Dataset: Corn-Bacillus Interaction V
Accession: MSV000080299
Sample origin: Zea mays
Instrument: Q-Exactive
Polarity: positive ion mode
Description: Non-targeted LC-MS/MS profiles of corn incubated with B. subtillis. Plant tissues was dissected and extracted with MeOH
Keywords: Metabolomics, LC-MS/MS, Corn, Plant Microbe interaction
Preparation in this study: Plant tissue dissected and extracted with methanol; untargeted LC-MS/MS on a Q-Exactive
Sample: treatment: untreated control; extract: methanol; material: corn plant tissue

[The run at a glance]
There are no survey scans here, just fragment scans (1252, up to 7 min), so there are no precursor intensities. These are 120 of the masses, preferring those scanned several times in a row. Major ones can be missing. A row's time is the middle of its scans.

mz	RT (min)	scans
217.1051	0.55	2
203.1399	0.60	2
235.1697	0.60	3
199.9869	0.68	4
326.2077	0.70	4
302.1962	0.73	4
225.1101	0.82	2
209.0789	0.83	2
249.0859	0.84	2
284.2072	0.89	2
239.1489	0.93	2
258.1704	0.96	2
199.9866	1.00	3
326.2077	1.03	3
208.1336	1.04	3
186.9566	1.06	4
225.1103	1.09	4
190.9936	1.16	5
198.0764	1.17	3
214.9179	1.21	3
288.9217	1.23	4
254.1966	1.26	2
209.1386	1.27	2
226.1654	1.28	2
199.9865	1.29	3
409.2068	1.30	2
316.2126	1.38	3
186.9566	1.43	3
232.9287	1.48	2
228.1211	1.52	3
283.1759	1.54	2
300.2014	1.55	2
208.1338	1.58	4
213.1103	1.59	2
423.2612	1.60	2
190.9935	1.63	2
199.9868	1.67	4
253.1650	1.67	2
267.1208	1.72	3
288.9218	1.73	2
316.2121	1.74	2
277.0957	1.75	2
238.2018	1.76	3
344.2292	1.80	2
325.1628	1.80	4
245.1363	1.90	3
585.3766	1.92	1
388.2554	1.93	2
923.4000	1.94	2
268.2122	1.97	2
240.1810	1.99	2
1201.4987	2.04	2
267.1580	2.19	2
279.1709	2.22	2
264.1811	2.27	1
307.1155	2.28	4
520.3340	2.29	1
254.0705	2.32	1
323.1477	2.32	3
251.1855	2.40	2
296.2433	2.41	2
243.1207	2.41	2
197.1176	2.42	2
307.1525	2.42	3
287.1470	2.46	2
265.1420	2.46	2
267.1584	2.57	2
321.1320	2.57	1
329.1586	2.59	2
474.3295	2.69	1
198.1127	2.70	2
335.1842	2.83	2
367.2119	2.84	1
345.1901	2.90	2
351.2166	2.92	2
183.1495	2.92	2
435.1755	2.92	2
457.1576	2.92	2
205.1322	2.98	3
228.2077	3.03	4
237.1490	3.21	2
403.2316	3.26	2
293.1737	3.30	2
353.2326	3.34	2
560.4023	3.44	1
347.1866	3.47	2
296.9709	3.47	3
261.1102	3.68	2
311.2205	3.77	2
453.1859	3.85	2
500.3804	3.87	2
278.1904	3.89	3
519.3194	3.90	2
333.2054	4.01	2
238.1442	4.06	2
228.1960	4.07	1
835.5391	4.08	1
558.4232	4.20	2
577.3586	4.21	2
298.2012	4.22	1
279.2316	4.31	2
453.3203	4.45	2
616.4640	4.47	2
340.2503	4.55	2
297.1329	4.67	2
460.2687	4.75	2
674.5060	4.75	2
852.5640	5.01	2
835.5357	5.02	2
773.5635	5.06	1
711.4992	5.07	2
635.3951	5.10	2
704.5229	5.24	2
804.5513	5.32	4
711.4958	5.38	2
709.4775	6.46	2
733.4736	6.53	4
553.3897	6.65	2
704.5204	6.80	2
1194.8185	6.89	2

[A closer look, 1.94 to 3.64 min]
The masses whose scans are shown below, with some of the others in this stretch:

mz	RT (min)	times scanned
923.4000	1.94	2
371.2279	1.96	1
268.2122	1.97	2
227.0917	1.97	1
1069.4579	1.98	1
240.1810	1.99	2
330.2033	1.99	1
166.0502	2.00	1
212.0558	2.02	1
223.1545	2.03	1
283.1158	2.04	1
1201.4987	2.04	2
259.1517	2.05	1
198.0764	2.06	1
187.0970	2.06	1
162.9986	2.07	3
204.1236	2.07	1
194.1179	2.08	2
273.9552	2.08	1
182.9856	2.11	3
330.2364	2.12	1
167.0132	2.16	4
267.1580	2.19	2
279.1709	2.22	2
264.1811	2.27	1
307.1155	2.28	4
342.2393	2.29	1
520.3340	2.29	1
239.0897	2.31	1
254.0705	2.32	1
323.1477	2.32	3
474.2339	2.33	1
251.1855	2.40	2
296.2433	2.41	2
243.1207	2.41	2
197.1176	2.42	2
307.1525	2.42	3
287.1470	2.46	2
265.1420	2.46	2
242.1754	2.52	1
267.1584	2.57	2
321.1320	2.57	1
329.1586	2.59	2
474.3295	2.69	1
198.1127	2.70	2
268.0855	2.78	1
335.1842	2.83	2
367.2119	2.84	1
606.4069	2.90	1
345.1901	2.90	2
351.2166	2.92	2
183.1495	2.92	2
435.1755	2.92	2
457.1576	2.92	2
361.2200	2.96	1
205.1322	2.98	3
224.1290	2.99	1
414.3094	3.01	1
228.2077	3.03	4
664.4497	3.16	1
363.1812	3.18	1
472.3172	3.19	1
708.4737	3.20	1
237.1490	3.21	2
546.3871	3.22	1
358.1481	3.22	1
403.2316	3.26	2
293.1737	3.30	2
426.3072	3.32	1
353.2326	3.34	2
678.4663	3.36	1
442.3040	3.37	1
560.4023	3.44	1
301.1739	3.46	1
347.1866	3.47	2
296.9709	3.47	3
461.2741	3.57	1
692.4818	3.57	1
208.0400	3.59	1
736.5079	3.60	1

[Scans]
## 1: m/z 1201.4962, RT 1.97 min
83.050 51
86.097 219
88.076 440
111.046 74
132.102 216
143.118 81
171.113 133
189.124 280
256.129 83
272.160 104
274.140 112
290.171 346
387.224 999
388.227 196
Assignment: Fragments with one fitting formula: 143.118 C7H15N2O+, 132.102 C6H14NO2+, 88.076 C4H10NO+, 86.097 C5H12N+. Often a marker: 86.097 (leucine or isoleucine immonium); isomers are possible. No confident formula. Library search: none.

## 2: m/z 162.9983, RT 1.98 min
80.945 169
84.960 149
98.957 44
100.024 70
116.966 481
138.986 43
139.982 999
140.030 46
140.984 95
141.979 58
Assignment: Likely inorganic or metal-containing ion.

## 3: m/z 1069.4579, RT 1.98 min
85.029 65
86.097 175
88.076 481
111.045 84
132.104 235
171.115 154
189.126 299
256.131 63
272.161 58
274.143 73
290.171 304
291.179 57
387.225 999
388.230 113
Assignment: Fragments with one fitting formula: 88.076 C4H10NO+, 86.097 C5H12N+, 85.029 C4H5O2+. Often a marker: 86.097 (leucine or isoleucine immonium); isomers are possible. No confident formula. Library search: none.

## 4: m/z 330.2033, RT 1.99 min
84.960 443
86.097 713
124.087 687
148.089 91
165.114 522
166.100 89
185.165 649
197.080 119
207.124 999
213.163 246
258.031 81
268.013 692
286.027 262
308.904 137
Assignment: Fragments with one fitting formula: 86.097 C5H12N+. Often a marker: 86.097 (leucine or isoleucine immonium); isomers are possible. No confident formula. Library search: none.

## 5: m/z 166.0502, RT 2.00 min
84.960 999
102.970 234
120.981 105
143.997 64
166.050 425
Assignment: Composition C8H8NO3+; not identified further. Possibly formed in the source. Much of the strong signal is not assigned to this ion.

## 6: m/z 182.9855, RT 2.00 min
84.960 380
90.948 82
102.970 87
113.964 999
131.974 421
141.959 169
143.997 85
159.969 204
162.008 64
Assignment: Likely inorganic or metal-containing ion.

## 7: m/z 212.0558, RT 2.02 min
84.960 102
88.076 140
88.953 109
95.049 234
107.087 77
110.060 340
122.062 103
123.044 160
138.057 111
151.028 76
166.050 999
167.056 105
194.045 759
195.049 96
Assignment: Tentatively DIMBOA, COc1ccc2c(c1)OC(O)C(=O)N2O (C9H9NO5, [M+H]+). Class: Benzoxazines.
Candidates for C9H9NO5 [M+H]+, with the chance of each:
  DIMBOA, COc1ccc2c(c1)OC(O)C(=O)N2O (0.68)
  N-hydroxy-N-(2-hydroxy-4-methoxyphenyl)-2-oxoacetamide, COc1ccc(N(O)C(=O)C=O)c(O)c1 (0.05)
  4-hydroxy-7-methoxy-4-oxido-1,4-benzoxazin-4-ium-2-ol, COc1ccc2c(c1)OC(O)=C[N+]2([O-])O (0.04)
  not listed (0.23)
Fragment ions:
  95.049 C6H7O+
  110.060 C6H8NO+
  123.044 C7H7O2+
  166.050 C8H8NO3+
  194.045 C9H8NO4+

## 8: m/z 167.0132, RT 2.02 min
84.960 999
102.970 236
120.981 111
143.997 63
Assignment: Reads as calcium adduct ion (CaC5H7N2O2+).

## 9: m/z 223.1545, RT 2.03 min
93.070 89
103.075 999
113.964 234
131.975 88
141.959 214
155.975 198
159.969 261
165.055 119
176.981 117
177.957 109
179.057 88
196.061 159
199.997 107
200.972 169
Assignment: Likely Tetraglyme, COCCOCCOCCOCCOC or a close isomer (C10H22O5, [M+H]+). Much of the strong signal is not assigned to this ion.

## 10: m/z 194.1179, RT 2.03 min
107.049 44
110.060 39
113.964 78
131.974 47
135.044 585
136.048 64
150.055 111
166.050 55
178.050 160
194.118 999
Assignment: Likely formula C11H15NO2 ([M+H]+, ion C11H16NO2+).
Fragment ions:
  107.049 C7H7O+
  110.060 C6H8NO+
  135.044 C8H7O2+
  150.055 C8H8NO2+
  194.118 C11H16NO2+ (precursor)

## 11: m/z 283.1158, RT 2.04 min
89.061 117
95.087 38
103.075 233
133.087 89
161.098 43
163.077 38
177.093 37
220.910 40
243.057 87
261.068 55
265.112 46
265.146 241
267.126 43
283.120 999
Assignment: Fragments with one fitting formula: 89.061 C4H9O2+. Often a marker: 89.061 (polyethylene glycol unit); isomers are possible. No confident formula. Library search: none.

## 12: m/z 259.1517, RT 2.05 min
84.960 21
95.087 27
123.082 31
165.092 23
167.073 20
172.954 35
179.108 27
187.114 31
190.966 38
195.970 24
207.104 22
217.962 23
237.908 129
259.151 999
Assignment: No confident formula. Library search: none.

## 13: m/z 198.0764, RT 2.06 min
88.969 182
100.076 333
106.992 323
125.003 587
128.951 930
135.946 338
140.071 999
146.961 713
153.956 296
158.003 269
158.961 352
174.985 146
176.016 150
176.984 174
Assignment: Best ion formula, uncertain: C9H12NO4+. This spectrum alone may not be enough to confirm it. Much of the strong signal is not assigned to this ion.

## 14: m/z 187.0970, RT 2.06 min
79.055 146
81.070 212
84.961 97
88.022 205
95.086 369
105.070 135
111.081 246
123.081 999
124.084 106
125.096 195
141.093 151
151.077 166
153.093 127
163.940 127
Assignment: Likely formula C9H14O4 ([M+H]+, ion C9H15O4+).
Fragment ions:
  79.055 C6H7+
  81.070 C6H9+
  95.086 C7H11+
  105.070 C8H9+
  111.081 C7H11O+
  123.081 C8H11O+
  125.096 C8H13O+

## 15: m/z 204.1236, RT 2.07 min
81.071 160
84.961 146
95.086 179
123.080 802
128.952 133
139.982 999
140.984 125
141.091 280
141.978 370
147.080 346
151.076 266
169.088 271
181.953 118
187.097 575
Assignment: Appears at about the same time as scan 14, and together they fit one molecule, C9H14O4, as [M+H]+ there and [M+NH4]+ here. The ion is then C9H18NO4+.

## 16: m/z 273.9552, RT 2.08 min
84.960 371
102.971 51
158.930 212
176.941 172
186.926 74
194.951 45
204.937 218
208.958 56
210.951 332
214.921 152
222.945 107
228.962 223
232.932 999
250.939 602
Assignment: Likely inorganic or metal-containing ion.

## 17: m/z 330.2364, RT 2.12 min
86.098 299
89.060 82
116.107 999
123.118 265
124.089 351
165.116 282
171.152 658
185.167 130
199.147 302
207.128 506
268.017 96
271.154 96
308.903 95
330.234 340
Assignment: Fragments with one fitting formula: 89.060 C4H9O2+. No confident formula. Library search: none.

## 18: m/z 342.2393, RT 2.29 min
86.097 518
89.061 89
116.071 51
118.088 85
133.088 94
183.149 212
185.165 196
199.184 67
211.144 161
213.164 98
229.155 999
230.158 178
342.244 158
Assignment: [M+H]+ of C17H31N3O4; a weak lead is diprotin A, CCC(C)C(N)C(=O)N1CCCC1C(=O)NC(C(=O)O)C(C)CC or something close to it. Class: Carboxylic acids and derivatives.
Candidates for C17H31N3O4 [M+H]+, with the chance of each:
  diprotin A, CCC(C)C(N)C(=O)N1CCCC1C(=O)NC(C(=O)O)C(C)CC (0.15)
  not listed (0.85)
Fragment ions:
  86.097 C5H12N+
  116.071 C5H10NO2+
  183.149 C10H19N2O+
  185.165 C10H21N2O+
  211.144 C11H19N2O2+
  213.164 C16H21+
  229.155 C11H21N2O3+

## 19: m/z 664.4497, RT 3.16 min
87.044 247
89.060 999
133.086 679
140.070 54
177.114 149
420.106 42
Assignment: Likely formula C30H62O14 ([M+NH4]+, ion C30H66NO14+).
Candidates for C30H62O14 [M+NH4]+, with the chance of each:
  CCCCOCCOCCOCCOCCOCCOCCOCCOCCOCCOCCOCCOCCOCCO (in silico) (0.10)
  CC(C)COCCOCCOCCOCCOCCOCCOCCOCCOCCOCCOCCOCCOCCO (0.06)
  CC(C)(C)OCCOCCOCCOCCOCCOCCOCCOCCOCCOCCOCCOCCOCCO (in silico) (0.04)
  not listed (0.80)
Fragment ions:
  87.044 C4H7O2+
  89.060 C4H9O2+
  133.086 C6H13O3+
  177.114 C11H15NO+•

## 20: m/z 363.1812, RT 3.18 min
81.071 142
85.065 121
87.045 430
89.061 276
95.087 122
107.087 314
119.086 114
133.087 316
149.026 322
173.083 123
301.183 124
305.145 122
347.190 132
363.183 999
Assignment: Best ion formula, uncertain: C20H27O6+.

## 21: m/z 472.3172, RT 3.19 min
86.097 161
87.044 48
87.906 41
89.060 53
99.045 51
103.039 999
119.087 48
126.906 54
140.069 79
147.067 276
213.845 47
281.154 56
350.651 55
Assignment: Fragments with one fitting formula: 103.039 C4H7O3+, 99.045 C5H7O2+, 89.060 C4H9O2+, 86.097 C5H12N+. Often a marker: 86.097 (leucine or isoleucine immonium); isomers are possible. No confident formula. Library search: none.

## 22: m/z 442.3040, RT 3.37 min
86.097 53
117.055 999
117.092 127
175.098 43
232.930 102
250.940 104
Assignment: Fragments with one fitting formula: 117.055 C5H9O3+, 86.097 C5H12N+. No confident formula. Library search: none.

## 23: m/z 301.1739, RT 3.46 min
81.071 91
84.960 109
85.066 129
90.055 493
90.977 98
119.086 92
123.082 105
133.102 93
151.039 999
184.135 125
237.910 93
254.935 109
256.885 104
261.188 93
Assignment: Fragments with one fitting formula: 119.086 C9H11+, 90.055 C3H8NO2+, 85.066 C5H9O+, 81.071 C6H9+. No confident formula. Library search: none.

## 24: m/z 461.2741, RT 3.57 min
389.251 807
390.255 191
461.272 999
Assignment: Likely formula C21H42O9 ([M+Na]+, ion C21H42NaO9+).
Candidates for C21H42O9 [M+Na]+, with the chance of each:
  CC(O)COC(C)COC(C)COC(C)COC(C)COC(C)COCCC(=O)O (0.24)
  CC(O)COC(C)COC(C)COC(C)COC(C)COC(C)COC(C)C(=O)O (in silico) (0.11)
  not listed (0.65)
Fragment ions:
  389.251 C18H38NaO7+
  461.272 C21H42NaO9+ (precursor)

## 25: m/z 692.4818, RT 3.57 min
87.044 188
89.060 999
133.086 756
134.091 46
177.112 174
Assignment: Best ion formula, uncertain: C32H70NO14+. Class: Organooxygen compounds.
Candidates for C32H66O14 [M+NH4]+, with the chance of each:
  CC(CO)OCC(C)OCC(C)OCC(C)OCC(C)OCC(C)OCCOCCOCCOCCOCCOCCOCCO (in silico) (0.10)
  not listed (0.90)
Fragment ions:
  87.044 C4H7O2+
  89.060 C4H9O2+
  133.086 C6H13O3+
  177.112 C8H17O4+

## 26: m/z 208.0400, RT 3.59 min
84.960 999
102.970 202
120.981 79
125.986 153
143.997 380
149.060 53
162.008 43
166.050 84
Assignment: Reads as calcium adduct ion (CaC7H10N3O2+).

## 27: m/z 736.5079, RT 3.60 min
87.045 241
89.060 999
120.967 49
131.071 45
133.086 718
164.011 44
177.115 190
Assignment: Likely formula C34H70O15 ([M+NH4]+, ion C34H74NO15+). A better scan would help confirm this.
Candidates for C34H70O15 [M+NH4]+, with the chance of each:
  CCCCCCOCCOCCOCCOCCOCCOCCOCCOCCOCCOCCOCCOCCOCCOCCO (in silico) (0.13)
  not listed (0.87)
Fragment ions:
  87.045 C4H7O2+
  89.060 C4H9O2+
  131.071 C6H11O3+
  133.086 C6H13O3+
  177.115 C11H15NO+•

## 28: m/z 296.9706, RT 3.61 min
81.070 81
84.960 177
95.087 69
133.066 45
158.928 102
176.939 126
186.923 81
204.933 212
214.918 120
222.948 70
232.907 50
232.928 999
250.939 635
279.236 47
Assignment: Likely inorganic or metal-containing ion.

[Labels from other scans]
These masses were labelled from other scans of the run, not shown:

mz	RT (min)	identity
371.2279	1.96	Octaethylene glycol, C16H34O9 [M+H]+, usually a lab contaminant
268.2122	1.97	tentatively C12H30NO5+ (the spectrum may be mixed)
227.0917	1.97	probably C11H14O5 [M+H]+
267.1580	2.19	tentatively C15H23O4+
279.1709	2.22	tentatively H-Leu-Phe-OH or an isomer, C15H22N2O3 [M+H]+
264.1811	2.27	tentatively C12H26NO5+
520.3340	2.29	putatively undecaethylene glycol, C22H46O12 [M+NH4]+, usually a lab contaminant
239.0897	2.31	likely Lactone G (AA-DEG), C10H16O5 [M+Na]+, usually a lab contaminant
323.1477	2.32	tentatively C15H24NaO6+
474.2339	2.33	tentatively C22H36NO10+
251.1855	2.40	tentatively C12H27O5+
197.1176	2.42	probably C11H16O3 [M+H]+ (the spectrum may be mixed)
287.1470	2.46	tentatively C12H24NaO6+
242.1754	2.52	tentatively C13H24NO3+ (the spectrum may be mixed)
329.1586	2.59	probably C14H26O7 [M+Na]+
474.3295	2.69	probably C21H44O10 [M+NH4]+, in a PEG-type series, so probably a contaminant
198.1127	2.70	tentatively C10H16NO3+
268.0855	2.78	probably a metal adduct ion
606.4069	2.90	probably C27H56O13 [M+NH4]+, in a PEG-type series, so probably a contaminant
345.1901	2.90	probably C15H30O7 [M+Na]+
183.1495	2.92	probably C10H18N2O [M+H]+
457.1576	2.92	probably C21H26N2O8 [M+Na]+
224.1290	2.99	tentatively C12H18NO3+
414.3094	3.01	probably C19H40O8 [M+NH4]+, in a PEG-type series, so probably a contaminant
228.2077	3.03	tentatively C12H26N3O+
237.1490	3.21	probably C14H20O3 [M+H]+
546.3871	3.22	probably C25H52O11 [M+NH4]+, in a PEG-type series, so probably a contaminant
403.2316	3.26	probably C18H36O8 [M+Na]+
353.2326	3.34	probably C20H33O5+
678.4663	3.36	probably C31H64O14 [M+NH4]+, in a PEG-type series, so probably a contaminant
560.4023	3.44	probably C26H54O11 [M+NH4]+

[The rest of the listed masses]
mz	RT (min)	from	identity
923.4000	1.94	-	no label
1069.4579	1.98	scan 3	no label
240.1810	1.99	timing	probably [M+NH4]+ of the molecule that gives 223.1545 (likely Tetraglyme or an isomer), usually a lab contaminant
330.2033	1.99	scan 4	no label
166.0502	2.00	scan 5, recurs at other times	probably C8H8NO3+ (the spectrum may be mixed) (perhaps background, or a peak's tail)
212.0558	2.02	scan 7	tentatively DIMBOA, C9H9NO5 [M+H]+
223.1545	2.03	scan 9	likely Tetraglyme or an isomer, C10H22O5 [M+H]+ (the spectrum may be mixed), usually a lab contaminant
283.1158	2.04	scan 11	no label
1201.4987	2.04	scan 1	no label
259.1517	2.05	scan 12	no label
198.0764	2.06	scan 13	tentatively C9H12NO4+ (the spectrum may be mixed)
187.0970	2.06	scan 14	probably C9H14O4 [M+H]+
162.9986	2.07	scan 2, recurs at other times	probably an inorganic or metal-containing ion (perhaps background, or a peak's tail)
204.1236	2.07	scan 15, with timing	probably [M+NH4]+ of the molecule that gives 187.0970 (C9H14O4)
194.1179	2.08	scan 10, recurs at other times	probably C11H15NO2 [M+H]+ (perhaps background, or a peak's tail)
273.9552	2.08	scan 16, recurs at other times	probably an inorganic or metal-containing ion (perhaps background, or a peak's tail)
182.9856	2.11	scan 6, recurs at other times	probably an inorganic or metal-containing ion (perhaps background, or a peak's tail)
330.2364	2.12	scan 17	no label
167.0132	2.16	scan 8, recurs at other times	probably a calcium adduct ion (perhaps background, or a peak's tail)
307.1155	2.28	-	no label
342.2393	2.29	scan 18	tentatively diprotin A or an isomer, C17H31N3O4 [M+H]+
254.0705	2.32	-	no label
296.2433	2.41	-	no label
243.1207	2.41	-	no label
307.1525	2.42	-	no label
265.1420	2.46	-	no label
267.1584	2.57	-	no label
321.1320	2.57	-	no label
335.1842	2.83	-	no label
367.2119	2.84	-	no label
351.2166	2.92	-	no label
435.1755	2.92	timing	probably [M+H]+ of the molecule that gives 457.1576 (C21H26N2O8)
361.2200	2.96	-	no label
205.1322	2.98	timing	probably [M+Na]+ of the molecule that gives 183.1495 (C10H18N2O)
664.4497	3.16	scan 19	probably C30H62O14 [M+NH4]+, in a PEG-type series, so probably a contaminant
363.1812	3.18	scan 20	tentatively C20H27O6+
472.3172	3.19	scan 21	no label
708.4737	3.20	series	probably a PEG-type polymer or detergent, in a series with steps of C2H4O
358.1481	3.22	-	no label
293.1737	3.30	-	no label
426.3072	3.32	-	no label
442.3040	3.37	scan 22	no label
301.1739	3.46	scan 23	no label
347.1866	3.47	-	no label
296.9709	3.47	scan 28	probably an inorganic or metal-containing ion
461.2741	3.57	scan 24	probably C21H42O9 [M+Na]+
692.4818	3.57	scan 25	tentatively C32H70NO14+
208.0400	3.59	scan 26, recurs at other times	probably a calcium adduct ion (perhaps background, or a peak's tail)
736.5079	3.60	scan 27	probably C34H70O15 [M+NH4]+

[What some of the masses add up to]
- At 2.03 min, 2 masses probably come from one molecule, likely Tetraglyme or an isomer (C10H22O5), usually a lab contaminant: 223.1545 [M+H]+ and 240.1810 [M+NH4]+.
- At 2.06 min, 2 masses probably come from one molecule, C9H14O4: 187.0970 [M+H]+ and 204.1236 [M+NH4]+.
- At 2.92 min, 2 masses probably come from one molecule, C10H18N2O: 183.1495 [M+H]+ and 205.1322 [M+Na]+.
- At 2.92 min, 2 masses probably come from one molecule, C21H26N2O8: 457.1576 [M+Na]+ and 435.1755 [M+H]+.